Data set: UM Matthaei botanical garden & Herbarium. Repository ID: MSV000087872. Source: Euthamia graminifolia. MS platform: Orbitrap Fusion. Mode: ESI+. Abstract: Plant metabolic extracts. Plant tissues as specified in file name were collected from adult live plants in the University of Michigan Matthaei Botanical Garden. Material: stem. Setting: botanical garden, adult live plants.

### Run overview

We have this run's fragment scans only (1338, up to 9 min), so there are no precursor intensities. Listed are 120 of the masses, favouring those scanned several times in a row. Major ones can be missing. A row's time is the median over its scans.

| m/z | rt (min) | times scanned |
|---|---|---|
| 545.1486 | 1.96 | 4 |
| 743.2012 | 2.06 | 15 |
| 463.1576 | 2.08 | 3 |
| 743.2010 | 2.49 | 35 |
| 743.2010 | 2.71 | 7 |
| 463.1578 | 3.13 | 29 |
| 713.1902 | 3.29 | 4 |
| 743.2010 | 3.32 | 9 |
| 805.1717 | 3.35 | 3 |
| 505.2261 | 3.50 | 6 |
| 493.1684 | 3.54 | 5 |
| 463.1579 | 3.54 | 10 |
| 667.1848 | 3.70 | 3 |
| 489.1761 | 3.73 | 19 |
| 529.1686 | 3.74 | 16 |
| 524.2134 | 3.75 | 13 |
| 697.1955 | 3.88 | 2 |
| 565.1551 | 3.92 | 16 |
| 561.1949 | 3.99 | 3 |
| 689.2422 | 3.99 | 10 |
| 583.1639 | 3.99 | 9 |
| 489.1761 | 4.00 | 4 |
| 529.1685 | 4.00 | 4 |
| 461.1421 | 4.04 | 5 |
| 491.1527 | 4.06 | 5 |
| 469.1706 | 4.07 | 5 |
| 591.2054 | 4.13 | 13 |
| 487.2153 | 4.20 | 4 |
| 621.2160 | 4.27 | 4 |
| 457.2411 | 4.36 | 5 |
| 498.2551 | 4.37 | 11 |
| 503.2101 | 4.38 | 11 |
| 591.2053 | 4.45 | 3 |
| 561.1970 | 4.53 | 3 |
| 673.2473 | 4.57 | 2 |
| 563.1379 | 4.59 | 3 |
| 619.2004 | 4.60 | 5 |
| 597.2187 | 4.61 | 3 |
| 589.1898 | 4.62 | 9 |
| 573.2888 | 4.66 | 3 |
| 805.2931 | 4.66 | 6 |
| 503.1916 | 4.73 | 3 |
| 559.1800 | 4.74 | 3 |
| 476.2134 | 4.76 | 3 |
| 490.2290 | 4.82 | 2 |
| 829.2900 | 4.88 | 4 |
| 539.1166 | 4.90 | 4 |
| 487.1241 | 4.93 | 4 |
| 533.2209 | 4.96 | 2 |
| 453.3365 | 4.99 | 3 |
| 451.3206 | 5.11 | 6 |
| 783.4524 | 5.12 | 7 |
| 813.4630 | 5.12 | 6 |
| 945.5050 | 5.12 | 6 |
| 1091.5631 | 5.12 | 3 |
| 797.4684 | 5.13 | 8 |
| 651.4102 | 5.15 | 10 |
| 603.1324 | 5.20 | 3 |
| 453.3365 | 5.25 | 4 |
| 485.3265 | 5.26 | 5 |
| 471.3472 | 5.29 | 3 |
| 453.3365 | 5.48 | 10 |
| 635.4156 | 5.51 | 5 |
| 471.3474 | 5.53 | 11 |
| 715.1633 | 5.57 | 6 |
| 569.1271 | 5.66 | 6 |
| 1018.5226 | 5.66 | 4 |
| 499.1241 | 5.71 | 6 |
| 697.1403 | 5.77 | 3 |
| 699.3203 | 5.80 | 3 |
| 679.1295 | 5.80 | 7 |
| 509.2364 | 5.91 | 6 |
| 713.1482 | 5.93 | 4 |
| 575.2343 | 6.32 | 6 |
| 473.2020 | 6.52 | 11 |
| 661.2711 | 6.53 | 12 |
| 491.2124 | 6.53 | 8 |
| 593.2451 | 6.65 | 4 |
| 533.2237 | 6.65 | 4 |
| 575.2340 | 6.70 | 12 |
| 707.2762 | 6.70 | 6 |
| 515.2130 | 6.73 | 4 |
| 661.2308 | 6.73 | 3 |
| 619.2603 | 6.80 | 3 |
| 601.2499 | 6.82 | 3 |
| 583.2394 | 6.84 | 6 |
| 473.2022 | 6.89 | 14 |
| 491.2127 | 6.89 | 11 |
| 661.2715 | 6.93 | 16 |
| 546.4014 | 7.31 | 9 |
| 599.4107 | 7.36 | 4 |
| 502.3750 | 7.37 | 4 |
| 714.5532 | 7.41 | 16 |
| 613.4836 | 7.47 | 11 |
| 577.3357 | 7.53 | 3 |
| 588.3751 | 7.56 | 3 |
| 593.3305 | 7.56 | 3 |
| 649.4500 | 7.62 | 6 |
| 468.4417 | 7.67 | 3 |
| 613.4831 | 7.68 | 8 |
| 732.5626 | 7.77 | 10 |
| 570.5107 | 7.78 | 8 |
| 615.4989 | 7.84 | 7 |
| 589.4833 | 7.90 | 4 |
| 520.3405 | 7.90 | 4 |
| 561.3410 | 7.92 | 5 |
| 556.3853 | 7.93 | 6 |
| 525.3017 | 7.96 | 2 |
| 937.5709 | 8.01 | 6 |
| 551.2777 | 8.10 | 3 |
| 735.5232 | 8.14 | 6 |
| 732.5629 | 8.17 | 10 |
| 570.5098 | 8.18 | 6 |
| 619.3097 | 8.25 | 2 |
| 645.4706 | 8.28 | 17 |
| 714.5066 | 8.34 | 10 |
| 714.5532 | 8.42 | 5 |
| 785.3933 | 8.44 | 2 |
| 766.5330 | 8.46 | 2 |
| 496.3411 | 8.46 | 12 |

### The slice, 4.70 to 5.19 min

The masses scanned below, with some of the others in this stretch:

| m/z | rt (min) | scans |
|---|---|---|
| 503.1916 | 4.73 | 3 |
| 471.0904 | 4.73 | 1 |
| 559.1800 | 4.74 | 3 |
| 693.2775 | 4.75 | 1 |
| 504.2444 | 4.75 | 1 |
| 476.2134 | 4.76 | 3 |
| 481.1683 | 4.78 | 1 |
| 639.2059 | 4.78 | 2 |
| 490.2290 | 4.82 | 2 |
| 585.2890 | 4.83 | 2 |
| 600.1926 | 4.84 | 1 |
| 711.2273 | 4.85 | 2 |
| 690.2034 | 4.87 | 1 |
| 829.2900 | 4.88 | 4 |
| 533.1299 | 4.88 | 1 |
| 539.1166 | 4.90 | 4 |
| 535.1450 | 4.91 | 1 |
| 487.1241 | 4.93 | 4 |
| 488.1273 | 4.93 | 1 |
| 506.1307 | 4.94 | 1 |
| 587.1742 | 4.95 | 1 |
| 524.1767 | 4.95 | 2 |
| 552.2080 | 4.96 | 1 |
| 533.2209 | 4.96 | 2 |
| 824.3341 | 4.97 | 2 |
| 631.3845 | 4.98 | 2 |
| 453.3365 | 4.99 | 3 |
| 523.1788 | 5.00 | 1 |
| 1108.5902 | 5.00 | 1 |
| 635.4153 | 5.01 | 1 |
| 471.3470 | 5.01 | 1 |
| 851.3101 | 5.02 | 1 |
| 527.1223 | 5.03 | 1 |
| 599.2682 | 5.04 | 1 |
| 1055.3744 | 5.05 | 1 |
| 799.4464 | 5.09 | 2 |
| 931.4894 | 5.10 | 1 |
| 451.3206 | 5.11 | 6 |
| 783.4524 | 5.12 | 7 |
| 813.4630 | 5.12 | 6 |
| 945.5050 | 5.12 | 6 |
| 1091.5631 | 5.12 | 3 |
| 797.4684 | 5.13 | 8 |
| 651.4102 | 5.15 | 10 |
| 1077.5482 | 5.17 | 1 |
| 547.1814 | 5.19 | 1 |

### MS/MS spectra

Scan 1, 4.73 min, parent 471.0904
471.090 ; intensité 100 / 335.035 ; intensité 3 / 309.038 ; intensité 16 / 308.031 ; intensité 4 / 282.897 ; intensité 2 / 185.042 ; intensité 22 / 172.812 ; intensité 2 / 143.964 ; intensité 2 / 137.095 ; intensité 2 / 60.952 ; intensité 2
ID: [M+Na]+ of C21H20O11; probably Kaempferol-3-O-glucoside, O=c1c(OC2OC(CO)C(O)C(O)C2O)c(-c2ccc(O)cc2)oc2cc(O)cc(O)c12 or a near isomer. Likely class: Flavonoids.
Annotated peaks: m/z 471.090 C21H20NaO11+ (precursor) | m/z 309.038 C15H10NaO6+ (C6H10O5 lost) | m/z 308.031 C15H9NaO6+• | m/z 185.042 C6H10NaO5+

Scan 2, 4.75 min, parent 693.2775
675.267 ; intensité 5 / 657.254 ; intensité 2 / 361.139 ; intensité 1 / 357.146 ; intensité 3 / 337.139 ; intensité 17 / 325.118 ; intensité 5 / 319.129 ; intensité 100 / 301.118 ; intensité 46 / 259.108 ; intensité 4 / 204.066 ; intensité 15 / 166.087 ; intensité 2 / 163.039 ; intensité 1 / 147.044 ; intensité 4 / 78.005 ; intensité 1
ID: C35H41N4O11+; most likely C35H40N4O11 as [M+H]+. No structure assigned. Likely class: Tetrapyrroles and derivatives.
Annotated peaks: m/z 675.267 C35H39N4O10+ (H2O lost) | m/z 337.139 C16H21N2O6+ | m/z 325.118 C18H17N2O4+ | m/z 319.129 C16H19N2O5+ | m/z 301.118 C16H17N2O4+ | m/z 259.108 C14H15N2O3+ | m/z 204.066 C11H10NO3+
Possible structures for C35H40N4O11 [M+H]+ (probability): COC(=O)C1C(=O)c2c([nH]c(Cc3[nH]c(C=O)c(C)c3CCO)c2C)C1c1[nH]c(C=C2NC(=O)C(C(O)CO)=C2CO)c(C)c1CCC(=O)O (in silico) 0.11 | other 0.89

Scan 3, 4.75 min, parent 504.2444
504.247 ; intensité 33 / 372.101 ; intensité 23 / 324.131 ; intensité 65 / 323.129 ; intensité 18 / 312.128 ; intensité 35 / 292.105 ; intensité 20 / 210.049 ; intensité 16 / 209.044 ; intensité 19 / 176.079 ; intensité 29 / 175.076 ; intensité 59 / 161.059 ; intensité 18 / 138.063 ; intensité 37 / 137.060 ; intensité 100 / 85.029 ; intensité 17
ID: Best ion formula, uncertain: C23H38NO11+.
Annotated peaks: m/z 504.247 C23H38NO11+ (precursor) | m/z 324.131 C12H22NO9+ (C11H16O2 lost) | m/z 312.128 C11H22NO9+ (C12H16O2 lost) | m/z 175.076 C11H11O2+ | m/z 161.059 C10H9O2+ | m/z 137.060 C8H9O2+ | m/z 85.029 C4H5O2+

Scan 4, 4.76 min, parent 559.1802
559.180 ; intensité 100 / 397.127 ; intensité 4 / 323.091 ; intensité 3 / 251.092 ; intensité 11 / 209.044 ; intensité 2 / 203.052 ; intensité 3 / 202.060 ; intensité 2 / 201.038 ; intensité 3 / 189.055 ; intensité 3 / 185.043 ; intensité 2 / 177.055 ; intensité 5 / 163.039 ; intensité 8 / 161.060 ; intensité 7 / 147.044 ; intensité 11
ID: Best ion formula, uncertain: C26H32NaO12+. This scan alone may not settle the call.
Annotated peaks: m/z 559.180 C26H32NaO12+ (precursor) | m/z 397.127 C20H22NaO7+ (C6H10O5 lost) | m/z 323.091 C19H15O5+ | m/z 251.092 C13H15O5+ | m/z 209.044 C10H9O5+ | m/z 203.052 C6H12NaO6+ | m/z 202.060 C10H11NaO3+• | m/z 201.038 C6H10NaO6+ | m/z 189.055 C11H9O3+ | m/z 185.043 C6H10NaO5+ | m/z 177.055 C10H9O3+ | m/z 163.039 C9H7O3+ | m/z 161.060 C10H9O2+ | m/z 147.044 C9H7O2+

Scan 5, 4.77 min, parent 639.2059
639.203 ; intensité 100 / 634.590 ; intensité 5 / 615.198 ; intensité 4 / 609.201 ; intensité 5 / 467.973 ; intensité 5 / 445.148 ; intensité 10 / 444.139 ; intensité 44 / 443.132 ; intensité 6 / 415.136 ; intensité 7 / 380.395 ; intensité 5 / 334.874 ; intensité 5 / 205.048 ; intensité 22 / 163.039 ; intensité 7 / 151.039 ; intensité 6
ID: Best ion formula, uncertain: C31H36NaO13+.
Annotated peaks: m/z 639.203 C31H36NaO13+ (precursor) | m/z 445.148 C21H26NaO9+ (C10H10O4 lost) | m/z 444.139 C21H25NaO9+• | m/z 443.132 C21H24NaO9+ (C10H12O4 lost) | m/z 415.136 C20H24NaO8+ | m/z 205.048 C9H10NaO4+ | m/z 163.039 C9H7O3+ | m/z 151.039 C8H7O3+

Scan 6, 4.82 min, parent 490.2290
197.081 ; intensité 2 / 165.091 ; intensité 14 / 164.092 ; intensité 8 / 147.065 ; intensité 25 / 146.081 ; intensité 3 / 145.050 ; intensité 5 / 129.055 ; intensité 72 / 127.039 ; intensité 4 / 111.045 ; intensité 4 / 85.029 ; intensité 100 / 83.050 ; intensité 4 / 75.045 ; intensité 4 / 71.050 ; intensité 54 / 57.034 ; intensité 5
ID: [M+NH4]+ of C22H32O11; a weak lead is Eugenol rutinoside, C=CCc1ccc(OC2OC(COC3OC(C)C(O)C(O)C3O)C(O)C(O)C2O)c(OC)c1 or something close to it.
Annotated peaks: m/z 165.091 C10H13O2+ | m/z 164.092 C6H14NO4+ | m/z 147.065 C6H11O4+ | m/z 145.050 C6H9O4+ | m/z 129.055 C6H9O3+ | m/z 127.039 C6H7O3+ | m/z 85.029 C4H5O2+ | m/z 83.050 C5H7O+ | m/z 75.045 C3H7O2+ | m/z 71.050 C4H7O+ | m/z 57.034 C3H5O+
Possible structures for C22H32O11 [M+NH4]+ (probability): Eugenol rutinoside, C=CCc1ccc(OC2OC(COC3OC(C)C(O)C(O)C3O)C(O)C(O)C2O)c(OC)c1 0.35 | other 0.65

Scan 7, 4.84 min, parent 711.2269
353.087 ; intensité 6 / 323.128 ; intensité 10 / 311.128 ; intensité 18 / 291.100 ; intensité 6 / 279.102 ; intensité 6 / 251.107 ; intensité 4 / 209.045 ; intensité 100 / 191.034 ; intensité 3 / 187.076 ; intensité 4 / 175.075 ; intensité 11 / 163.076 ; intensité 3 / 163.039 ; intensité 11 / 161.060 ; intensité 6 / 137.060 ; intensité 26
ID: Formula candidates: C29H44O18P+ 0.42; C34H40NaO15+ 0.29. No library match.

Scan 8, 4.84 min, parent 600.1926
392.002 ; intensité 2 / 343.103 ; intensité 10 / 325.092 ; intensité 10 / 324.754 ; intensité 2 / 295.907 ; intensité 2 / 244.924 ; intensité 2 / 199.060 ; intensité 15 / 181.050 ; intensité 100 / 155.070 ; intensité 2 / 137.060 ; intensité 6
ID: C26H34NO15+; most likely C26H30O15 as [M+NH4]+. No structure assigned. Likely class: Tannins.
Annotated peaks: m/z 343.103 C15H19O9+ | m/z 325.092 C15H17O8+ | m/z 199.060 C9H11O5+ | m/z 181.050 C9H9O4+ | m/z 137.060 C8H9O2+

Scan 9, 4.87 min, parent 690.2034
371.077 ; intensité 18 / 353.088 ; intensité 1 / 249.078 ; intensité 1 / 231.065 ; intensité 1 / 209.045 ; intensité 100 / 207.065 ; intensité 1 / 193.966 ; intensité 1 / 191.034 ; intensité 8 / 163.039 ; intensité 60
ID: Best ion formula, uncertain: C32H36NO16+. This ion alone may not settle the call.
Annotated peaks: m/z 371.077 C19H15O8+ | m/z 209.045 C10H9O5+ | m/z 191.034 C10H7O4+ | m/z 163.039 C9H7O3+

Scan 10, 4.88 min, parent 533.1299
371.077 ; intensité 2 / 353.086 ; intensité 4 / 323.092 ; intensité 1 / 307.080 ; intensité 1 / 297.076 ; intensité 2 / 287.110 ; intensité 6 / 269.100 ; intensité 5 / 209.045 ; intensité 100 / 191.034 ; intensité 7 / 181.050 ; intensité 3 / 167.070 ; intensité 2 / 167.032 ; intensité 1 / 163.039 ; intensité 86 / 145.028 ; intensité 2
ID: C25H25O13+; most likely C25H24O13 as [M+H]+. No structure assigned.
Annotated peaks: m/z 353.086 C16H17O9+ (C9H8O4 lost) | m/z 209.045 C10H9O5+ | m/z 191.034 C10H7O4+ | m/z 163.039 C9H7O3+

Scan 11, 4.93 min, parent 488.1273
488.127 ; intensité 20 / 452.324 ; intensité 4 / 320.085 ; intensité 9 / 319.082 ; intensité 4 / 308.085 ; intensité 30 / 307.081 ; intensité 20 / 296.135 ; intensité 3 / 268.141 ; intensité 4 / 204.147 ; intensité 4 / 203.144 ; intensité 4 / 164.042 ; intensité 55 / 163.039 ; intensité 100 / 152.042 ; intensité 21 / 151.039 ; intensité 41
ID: C24H23O11+; most likely C24H24O12 as [M+H-H2O]+. No structure assigned. The selected precursor is its M+1 isotope peak.

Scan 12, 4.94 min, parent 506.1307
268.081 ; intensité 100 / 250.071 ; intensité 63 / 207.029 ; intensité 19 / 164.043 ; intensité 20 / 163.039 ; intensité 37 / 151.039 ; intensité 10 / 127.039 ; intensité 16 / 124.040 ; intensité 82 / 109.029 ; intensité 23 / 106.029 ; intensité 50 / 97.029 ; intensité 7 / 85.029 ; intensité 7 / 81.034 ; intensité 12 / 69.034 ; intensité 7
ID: By mass alone: 127.039 C6H7O3+, 124.040 C6H6NO2+, 109.029 C6H5O2+, 97.029 C5H5O2+, 85.029 C4H5O2+, 81.034 C5H5O+. Formula: undetermined. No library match.

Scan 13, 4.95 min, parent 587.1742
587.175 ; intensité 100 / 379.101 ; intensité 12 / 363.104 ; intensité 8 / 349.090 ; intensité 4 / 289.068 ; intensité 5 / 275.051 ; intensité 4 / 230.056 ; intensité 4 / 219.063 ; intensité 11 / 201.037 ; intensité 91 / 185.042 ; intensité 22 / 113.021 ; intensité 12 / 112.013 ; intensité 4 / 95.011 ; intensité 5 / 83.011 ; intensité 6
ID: C27H32NaO13+; most likely C27H32O13 as [M+Na]+. No structure assigned.
Annotated peaks: m/z 587.175 C27H32NaO13+ (precursor) | m/z 379.101 C16H20NaO9+ | m/z 349.090 C15H18NaO8+ | m/z 289.068 C13H14NaO6+ | m/z 219.063 C10H12NaO4+ | m/z 201.037 C6H10NaO6+ | m/z 185.042 C6H10NaO5+ | m/z 113.021 C3H6NaO3+ | m/z 95.011 C3H4NaO2+ | m/z 83.011 C2H4NaO2+

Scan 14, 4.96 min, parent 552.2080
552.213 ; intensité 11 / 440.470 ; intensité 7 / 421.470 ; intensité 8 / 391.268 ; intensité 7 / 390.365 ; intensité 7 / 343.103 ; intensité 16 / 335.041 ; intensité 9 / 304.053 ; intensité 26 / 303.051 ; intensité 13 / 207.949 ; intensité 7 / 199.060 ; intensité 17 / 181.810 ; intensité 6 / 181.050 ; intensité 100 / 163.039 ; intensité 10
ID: Best ion formula, uncertain: C26H34NO12+.
Annotated peaks: m/z 552.213 C26H34NO12+ (precursor) | m/z 343.103 C15H19O9+ | m/z 335.041 C15H11O9+ | m/z 303.051 C15H11O7+ | m/z 199.060 C9H11O5+ | m/z 181.050 C9H9O4+ | m/z 163.039 C9H7O3+

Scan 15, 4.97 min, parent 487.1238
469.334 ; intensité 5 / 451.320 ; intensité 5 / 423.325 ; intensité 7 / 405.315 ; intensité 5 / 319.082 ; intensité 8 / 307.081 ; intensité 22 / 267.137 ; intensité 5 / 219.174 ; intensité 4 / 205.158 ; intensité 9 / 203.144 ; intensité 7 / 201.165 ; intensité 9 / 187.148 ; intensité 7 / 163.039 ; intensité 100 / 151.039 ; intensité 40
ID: Composition C24H23O11+; not identified further.
Annotated peaks: m/z 319.082 C16H15O7+ (C8H8O4 lost) | m/z 307.081 C15H15O7+ (C9H8O4 lost) | m/z 163.039 C9H7O3+ | m/z 151.039 C8H7O3+

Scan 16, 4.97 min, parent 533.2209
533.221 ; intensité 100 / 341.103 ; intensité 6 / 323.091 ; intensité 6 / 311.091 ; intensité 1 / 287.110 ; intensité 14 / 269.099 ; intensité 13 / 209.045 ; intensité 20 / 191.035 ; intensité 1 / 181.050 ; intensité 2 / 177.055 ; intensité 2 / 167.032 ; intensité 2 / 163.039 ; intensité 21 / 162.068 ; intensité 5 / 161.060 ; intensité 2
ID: C22H38NaO13+; most likely C22H38O13 as [M+Na]+. No structure assigned.
Annotated peaks: m/z 533.221 C22H38NaO13+ (precursor) | m/z 287.110 C11H20NaO7+ | m/z 269.099 C11H18NaO6+ | m/z 209.045 C10H9O5+ | m/z 191.035 C10H7O4+ | m/z 181.050 C9H9O4+ | m/z 177.055 C10H9O3+ | m/z 167.032 C6H8NaO4+ | m/z 163.039 C9H7O3+ | m/z 162.068 C10H10O2+• | m/z 161.060 C10H9O2+

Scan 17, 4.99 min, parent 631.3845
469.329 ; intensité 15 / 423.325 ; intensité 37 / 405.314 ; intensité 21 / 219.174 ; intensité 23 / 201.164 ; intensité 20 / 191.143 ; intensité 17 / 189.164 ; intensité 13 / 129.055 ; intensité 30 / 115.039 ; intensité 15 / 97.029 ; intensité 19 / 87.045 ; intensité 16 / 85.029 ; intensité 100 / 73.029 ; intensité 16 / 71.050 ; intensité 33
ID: C36H55O9+; most likely C36H54O9 as [M+H]+. No structure assigned. Likely class: Prenol lipids.
Annotated peaks: m/z 219.174 C15H23O+ | m/z 201.164 C15H21+ | m/z 191.143 C13H19O+ | m/z 189.164 C14H21+ | m/z 129.055 C6H9O3+ | m/z 115.039 C5H7O3+ | m/z 97.029 C5H5O2+ | m/z 87.045 C4H7O2+ | m/z 85.029 C4H5O2+ | m/z 73.029 C3H5O2+ | m/z 71.050 C4H7O+

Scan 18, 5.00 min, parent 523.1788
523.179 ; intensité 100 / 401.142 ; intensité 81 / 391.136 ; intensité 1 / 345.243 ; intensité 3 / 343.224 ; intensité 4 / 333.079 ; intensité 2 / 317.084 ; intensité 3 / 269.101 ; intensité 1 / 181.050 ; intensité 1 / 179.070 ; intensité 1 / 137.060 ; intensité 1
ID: C23H32NaO12+; most likely C23H32O12 as [M+Na]+. No structure assigned.
Annotated peaks: m/z 523.179 C23H32NaO12+ (precursor) | m/z 401.142 C16H26NaO10+ (C7H6O2 lost)

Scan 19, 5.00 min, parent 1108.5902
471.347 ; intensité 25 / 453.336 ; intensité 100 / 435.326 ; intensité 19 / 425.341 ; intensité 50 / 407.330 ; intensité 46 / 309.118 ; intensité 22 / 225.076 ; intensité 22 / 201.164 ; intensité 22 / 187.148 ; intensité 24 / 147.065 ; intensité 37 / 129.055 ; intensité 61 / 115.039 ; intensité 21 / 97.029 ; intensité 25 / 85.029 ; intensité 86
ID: C53H90NO23+; most likely C53H86O23 as [M+NH4]+. No structure assigned. Likely class: Prenol lipids.
Annotated peaks: m/z 471.347 C30H47O4+ | m/z 453.336 C30H45O3+ | m/z 435.326 C30H43O2+ | m/z 425.341 C29H45O2+ | m/z 407.330 C29H43O+ | m/z 309.118 C12H21O9+ | m/z 225.076 C11H13O5+ | m/z 201.164 C15H21+ | m/z 187.148 C14H19+ | m/z 147.065 C6H11O4+ | m/z 129.055 C6H9O3+ | m/z 115.039 C5H7O3+ | m/z 97.029 C5H5O2+ | m/z 85.029 C4H5O2+
Possible structures for C53H86O23 [M+NH4]+ (probability): CC1OC(OC2C(OC(=O)C34CCC(C)(C)CC3C3=CCC5C6(C)CC(O)C(OC7OC(CO)C(O)C(O)C7O)C(C)(CO)C6CCC5(C)C3(C)CC4)OC(CO)C(O)C2O)C(O)C(O)C1OC1OCC(O)C(O)C1O 0.12 | other 0.88

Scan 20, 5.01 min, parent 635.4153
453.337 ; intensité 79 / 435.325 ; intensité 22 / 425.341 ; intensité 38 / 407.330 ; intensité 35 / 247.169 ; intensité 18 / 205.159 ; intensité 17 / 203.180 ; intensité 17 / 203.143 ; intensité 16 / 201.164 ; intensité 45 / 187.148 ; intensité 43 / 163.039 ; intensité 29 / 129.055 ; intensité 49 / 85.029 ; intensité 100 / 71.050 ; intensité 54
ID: C36H59O9+; most likely C36H58O9 as [M+H]+. No structure assigned.
Annotated peaks: m/z 453.337 C30H45O3+ (C6H14O6 lost) | m/z 425.341 C29H45O2+ | m/z 407.330 C29H43O+ | m/z 247.169 C16H23O2+ | m/z 205.159 C14H21O+ | m/z 203.180 C15H23+ | m/z 203.143 C14H19O+ | m/z 201.164 C15H21+ | m/z 187.148 C14H19+ | m/z 163.039 C9H7O3+ | m/z 129.055 C6H9O3+ | m/z 85.029 C4H5O2+ | m/z 71.050 C4H7O+
Possible structures for C36H58O9 [M+H]+ (probability): CC1OC(OC2C(O)CC3(C)C(CCC4(C)C3CC=C3C5CC(C)(C)CCC5(C(=O)O)CCC34C)C2(C)CO)C(O)C(O)C1O (in silico) 0.11 | other 0.89

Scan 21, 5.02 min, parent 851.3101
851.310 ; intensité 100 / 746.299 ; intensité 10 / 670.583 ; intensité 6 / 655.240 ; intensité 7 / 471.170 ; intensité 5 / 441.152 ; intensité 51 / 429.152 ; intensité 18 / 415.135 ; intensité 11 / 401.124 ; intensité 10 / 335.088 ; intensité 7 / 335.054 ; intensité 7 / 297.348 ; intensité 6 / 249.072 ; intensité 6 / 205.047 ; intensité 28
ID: C39H56KO18+; most likely C39H56O18 as [M+K]+. No structure assigned. This ion alone may not settle the call.
Annotated peaks: m/z 851.310 C39H56KO18+ (precursor) | m/z 746.299 C34H50O18+• | m/z 441.152 C19H30KO9+ | m/z 429.152 C18H30KO9+ | m/z 415.135 C29H19O3+ | m/z 401.124 C21H21O8+ | m/z 335.054 C14H16KO7+ | m/z 205.047 C6H14KO5+

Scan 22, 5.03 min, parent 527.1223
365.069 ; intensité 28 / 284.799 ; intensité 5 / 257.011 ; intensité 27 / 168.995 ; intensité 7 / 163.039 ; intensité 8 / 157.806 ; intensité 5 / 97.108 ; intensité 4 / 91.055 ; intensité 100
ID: The ion is best explained as C23H27O12S+.
Annotated peaks: m/z 365.069 C17H17O7S+ (C6H10O5 lost) | m/z 257.011 C10H9O6S+ | m/z 168.995 C7H5O3S+ | m/z 163.039 C9H7O3+ | m/z 91.055 C7H7+

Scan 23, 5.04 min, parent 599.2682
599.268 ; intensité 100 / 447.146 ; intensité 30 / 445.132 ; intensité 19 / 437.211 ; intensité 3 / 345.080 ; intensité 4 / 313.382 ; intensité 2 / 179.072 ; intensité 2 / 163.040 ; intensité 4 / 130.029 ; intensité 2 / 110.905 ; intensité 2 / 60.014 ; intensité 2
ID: Best ion formula, uncertain: C27H44NaO13+.

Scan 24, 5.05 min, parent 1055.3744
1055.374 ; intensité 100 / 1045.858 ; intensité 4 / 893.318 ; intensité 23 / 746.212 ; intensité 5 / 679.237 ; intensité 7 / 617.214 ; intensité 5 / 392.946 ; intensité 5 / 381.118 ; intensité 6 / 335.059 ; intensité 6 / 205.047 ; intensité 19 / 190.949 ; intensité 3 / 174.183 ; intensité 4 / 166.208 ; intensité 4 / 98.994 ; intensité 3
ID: C50H64NaO23+; most likely C50H64O23 as [M+Na]+. No structure assigned. This ion alone may not settle the call.
Annotated peaks: m/z 1055.374 C50H64NaO23+ (precursor) | m/z 679.237 C34H40NaO13+ | m/z 381.118 C18H21O9+ | m/z 335.059 C10H16NaO11+ | m/z 205.047 C9H10NaO4+

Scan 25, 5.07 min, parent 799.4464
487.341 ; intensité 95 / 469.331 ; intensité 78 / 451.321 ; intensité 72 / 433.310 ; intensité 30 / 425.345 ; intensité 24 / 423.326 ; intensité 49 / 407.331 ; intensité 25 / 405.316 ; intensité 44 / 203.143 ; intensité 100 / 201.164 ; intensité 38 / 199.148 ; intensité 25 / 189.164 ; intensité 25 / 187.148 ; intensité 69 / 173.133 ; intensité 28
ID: C41H67O15+; most likely C41H66O15 as [M+H]+. No structure assigned.
Annotated peaks: m/z 487.341 C30H47O5+ | m/z 469.331 C30H45O4+ | m/z 451.321 C30H43O3+ | m/z 433.310 C30H41O2+ | m/z 423.326 C29H43O2+ | m/z 407.331 C29H43O+ | m/z 405.316 C29H41O+ | m/z 203.143 C14H19O+ | m/z 201.164 C15H21+ | m/z 199.148 C15H19+ | m/z 189.164 C14H21+ | m/z 187.148 C14H19+ | m/z 173.133 C13H17+

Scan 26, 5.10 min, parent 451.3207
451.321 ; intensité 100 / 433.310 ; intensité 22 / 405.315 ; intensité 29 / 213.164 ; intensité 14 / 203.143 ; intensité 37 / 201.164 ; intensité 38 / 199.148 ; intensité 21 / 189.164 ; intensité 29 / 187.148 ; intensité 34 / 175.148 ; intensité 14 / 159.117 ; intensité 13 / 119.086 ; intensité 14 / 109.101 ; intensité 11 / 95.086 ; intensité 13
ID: [M+H]+ of C30H42O3. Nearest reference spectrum Dysolenticin B, CC(C)=CC1C=C(C2CCC3(C)C4=CCC5C(C)(C)C(=O)CCC5(C)C4CCC23C)C(=O)O1; the fit is partial, so an isomer is as likely.
Annotated peaks: m/z 451.321 C30H43O3+ (precursor) | m/z 433.310 C30H41O2+ (H2O lost) | m/z 405.315 C29H41O+ (CH2O2 lost) | m/z 213.164 C16H21+ | m/z 201.164 C15H21+ | m/z 199.148 C15H19+ | m/z 189.164 C14H21+ | m/z 187.148 C14H19+ | m/z 175.148 C13H19+ | m/z 159.117 C12H15+ | m/z 119.086 C9H11+

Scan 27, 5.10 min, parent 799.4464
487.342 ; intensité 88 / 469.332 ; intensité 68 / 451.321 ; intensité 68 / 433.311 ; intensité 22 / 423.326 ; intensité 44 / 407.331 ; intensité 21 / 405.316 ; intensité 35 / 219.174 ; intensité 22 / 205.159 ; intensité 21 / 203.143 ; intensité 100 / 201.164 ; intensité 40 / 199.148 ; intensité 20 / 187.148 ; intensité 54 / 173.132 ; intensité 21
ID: C41H67O15+; most likely C41H66O15 as [M+H]+. No structure assigned.
Annotated peaks: m/z 487.342 C30H47O5+ | m/z 469.332 C30H45O4+ | m/z 451.321 C30H43O3+ | m/z 433.311 C30H41O2+ | m/z 423.326 C29H43O2+ | m/z 407.331 C29H43O+ | m/z 405.316 C29H41O+ | m/z 219.174 C15H23O+ | m/z 205.159 C14H21O+ | m/z 203.143 C14H19O+ | m/z 201.164 C15H21+ | m/z 199.148 C15H19+ | m/z 187.148 C14H19+ | m/z 173.132 C13H17+

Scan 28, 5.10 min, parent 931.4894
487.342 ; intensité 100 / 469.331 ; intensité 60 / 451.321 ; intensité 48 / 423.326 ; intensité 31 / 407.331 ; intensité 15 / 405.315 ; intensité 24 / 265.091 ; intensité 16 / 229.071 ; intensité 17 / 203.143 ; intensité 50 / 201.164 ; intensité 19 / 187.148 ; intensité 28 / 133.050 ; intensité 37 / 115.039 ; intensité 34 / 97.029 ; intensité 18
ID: [M+H]+ of C46H74O19; a weak lead is CC1(C)CCC2(C(=O)OC3OCC(O)C(O)C3O)C(OC3OC(CO)C(O)C(O)C3OC3OCC(O)C(O)C3O)CC3(C)C(=CCC4C5(C)CC(O)C(O)C(C)(CO)C5CCC43C)C2C1 or something close to it.
Annotated peaks: m/z 487.342 C30H47O5+ | m/z 469.331 C30H45O4+ | m/z 451.321 C30H43O3+ | m/z 423.326 C29H43O2+ | m/z 407.331 C29H43O+ | m/z 405.315 C29H41O+ | m/z 229.071 C10H13O6+ | m/z 203.143 C14H19O+ | m/z 201.164 C15H21+ | m/z 187.148 C14H19+ | m/z 133.050 C5H9O4+ | m/z 115.039 C5H7O3+ | m/z 97.029 C5H5O2+

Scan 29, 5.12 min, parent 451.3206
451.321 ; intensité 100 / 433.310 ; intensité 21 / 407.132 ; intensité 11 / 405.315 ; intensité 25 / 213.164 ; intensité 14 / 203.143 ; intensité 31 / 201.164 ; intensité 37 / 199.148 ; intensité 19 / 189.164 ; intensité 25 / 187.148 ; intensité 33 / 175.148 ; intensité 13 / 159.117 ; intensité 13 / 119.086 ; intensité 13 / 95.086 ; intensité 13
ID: Level 3: C30H42O3 | [M+H]+ | Dysolenticin B or isomer | CC12CCC3C(=CCC4C(C)(C)C(=O)CCC34C)C1(C)CCC2C1=CC(C=C(C)C)OC1=O.
Annotated peaks: m/z 451.321 C30H43O3+ (precursor) | m/z 433.310 C30H41O2+ (H2O lost) | m/z 405.315 C29H41O+ (CH2O2 lost) | m/z 213.164 C16H21+ | m/z 201.164 C15H21+ | m/z 199.148 C15H19+ | m/z 189.164 C14H21+ | m/z 187.148 C14H19+ | m/z 175.148 C13H19+ | m/z 159.117 C12H15+ | m/z 119.086 C9H11+

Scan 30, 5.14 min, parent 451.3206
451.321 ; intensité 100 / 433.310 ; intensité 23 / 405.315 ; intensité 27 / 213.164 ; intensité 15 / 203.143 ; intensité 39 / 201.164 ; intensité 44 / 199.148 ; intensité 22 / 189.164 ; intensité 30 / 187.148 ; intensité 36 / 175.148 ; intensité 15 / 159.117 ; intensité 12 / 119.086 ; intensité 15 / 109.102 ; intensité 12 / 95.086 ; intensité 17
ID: C30H42O3, [M+H]+: Dysolenticin B or an isomer (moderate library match). C1(=O)CCC2(C)C3CCC4(C)C(C5=CC(C=C(C)C)OC5=O)CCC4(C)C3=CCC2C1(C)C. Belongs to Lipids and lipid-like molecules > Prenol lipids.
Annotated peaks: m/z 451.321 C30H43O3+ (precursor) | m/z 433.310 C30H41O2+ (H2O lost) | m/z 405.315 C29H41O+ (CH2O2 lost) | m/z 213.164 C16H21+ | m/z 201.164 C15H21+ | m/z 199.148 C15H19+ | m/z 189.164 C14H21+ | m/z 187.148 C14H19+ | m/z 175.148 C13H19+ | m/z 159.117 C12H15+ | m/z 119.086 C9H11+

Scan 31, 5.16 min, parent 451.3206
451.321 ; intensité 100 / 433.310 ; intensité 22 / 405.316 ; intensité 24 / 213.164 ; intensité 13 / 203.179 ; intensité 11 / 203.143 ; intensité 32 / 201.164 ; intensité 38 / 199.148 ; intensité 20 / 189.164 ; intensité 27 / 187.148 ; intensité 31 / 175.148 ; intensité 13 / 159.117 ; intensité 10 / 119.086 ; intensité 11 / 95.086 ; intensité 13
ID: Composition C30H43O3+; not identified further.
Annotated peaks: m/z 451.321 C30H43O3+ (precursor) | m/z 433.310 C30H41O2+ (H2O lost) | m/z 405.316 C29H41O+ (CH2O2 lost) | m/z 213.164 C16H21+ | m/z 203.179 C15H23+ | m/z 203.143 C14H19O+ | m/z 201.164 C15H21+ | m/z 199.148 C15H19+ | m/z 189.164 C14H21+ | m/z 187.148 C14H19+ | m/z 175.148 C13H19+ | m/z 159.117 C12H15+ | m/z 119.086 C9H11+ | m/z 95.086 C7H11+

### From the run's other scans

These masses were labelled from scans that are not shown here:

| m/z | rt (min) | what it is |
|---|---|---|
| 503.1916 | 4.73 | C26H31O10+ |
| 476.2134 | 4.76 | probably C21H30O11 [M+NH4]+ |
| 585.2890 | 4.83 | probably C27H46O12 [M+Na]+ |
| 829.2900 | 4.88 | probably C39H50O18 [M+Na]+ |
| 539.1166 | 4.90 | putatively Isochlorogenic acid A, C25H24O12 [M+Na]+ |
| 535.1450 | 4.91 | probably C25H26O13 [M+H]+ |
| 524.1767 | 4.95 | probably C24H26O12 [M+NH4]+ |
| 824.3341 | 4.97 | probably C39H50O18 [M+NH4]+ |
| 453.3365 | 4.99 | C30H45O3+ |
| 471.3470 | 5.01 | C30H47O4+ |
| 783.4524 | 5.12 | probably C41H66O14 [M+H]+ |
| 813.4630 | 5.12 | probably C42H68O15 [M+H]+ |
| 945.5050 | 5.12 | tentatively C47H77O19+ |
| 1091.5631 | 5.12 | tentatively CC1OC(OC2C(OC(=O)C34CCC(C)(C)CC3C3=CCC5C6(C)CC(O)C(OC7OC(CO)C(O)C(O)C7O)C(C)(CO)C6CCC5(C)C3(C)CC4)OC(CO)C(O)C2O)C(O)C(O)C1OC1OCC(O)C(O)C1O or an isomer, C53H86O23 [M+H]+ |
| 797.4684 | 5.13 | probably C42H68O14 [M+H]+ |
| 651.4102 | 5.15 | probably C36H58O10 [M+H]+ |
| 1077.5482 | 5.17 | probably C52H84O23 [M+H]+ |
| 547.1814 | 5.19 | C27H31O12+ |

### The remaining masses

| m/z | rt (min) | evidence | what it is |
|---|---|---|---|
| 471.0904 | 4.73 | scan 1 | likely Kaempferol-3-O-glucoside or an isomer, C21H20O11 [M+Na]+ |
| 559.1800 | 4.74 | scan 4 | tentatively C26H32NaO12+ |
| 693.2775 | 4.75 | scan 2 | probably C35H40N4O11 [M+H]+ |
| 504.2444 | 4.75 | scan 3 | tentatively C23H38NO11+ |
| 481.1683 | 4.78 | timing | probably [M+Na]+ of the molecule that gives 476.2134 (C21H30O11) |
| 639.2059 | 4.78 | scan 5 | tentatively C31H36NaO13+ |
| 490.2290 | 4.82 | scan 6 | tentatively Eugenol rutinoside or an isomer, C22H32O11 [M+NH4]+ |
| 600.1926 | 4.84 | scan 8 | probably C26H30O15 [M+NH4]+ |
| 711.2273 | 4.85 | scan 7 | not assigned |
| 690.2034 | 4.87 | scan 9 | tentatively C32H36NO16+ |
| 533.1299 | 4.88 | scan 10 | probably C25H24O13 [M+H]+ |
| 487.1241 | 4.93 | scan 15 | C24H23O11+ |
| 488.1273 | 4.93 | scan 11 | perhaps an isotope peak of C24H23O11+ |
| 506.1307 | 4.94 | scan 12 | not assigned |
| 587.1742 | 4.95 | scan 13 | probably C27H32O13 [M+Na]+ |
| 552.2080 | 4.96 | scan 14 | tentatively C26H34NO12+ |
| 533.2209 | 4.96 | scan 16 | probably C22H38O13 [M+Na]+ |
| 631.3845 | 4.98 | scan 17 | probably C36H54O9 [M+H]+ |
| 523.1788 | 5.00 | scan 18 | probably C23H32O12 [M+Na]+ |
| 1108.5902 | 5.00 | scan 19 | probably C53H86O23 [M+NH4]+ |
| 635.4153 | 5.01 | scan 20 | probably C36H58O9 [M+H]+ |
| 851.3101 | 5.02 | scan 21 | probably C39H56O18 [M+K]+ |
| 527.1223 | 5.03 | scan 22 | C23H27O12S+ |
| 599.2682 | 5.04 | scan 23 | tentatively C27H44NaO13+ |
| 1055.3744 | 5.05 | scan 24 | probably C50H64O23 [M+Na]+ |
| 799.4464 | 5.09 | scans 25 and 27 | probably C41H66O15 [M+H]+ |
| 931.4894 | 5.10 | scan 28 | tentatively CC1(C)CCC2(C(=O)OC3OCC(O)C(O)C3O)C(OC3OC(CO)C(O)C(O)C3OC3OCC(O)C(O)C3O)CC3(C)C(=CCC4C5(C)CC(O)C(O)C(C)(CO)C5CCC43C)C2C1 or an isomer, C46H74O19 [M+H]+ |
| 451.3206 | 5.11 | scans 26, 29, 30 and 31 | tentatively Dysolenticin B or an isomer, C30H42O3 [M+H]+ |

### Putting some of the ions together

- At 4.76 min, 2 masses probably come from one molecule, C21H30O11: 476.2134 [M+NH4]+ and 481.1683 [M+Na]+.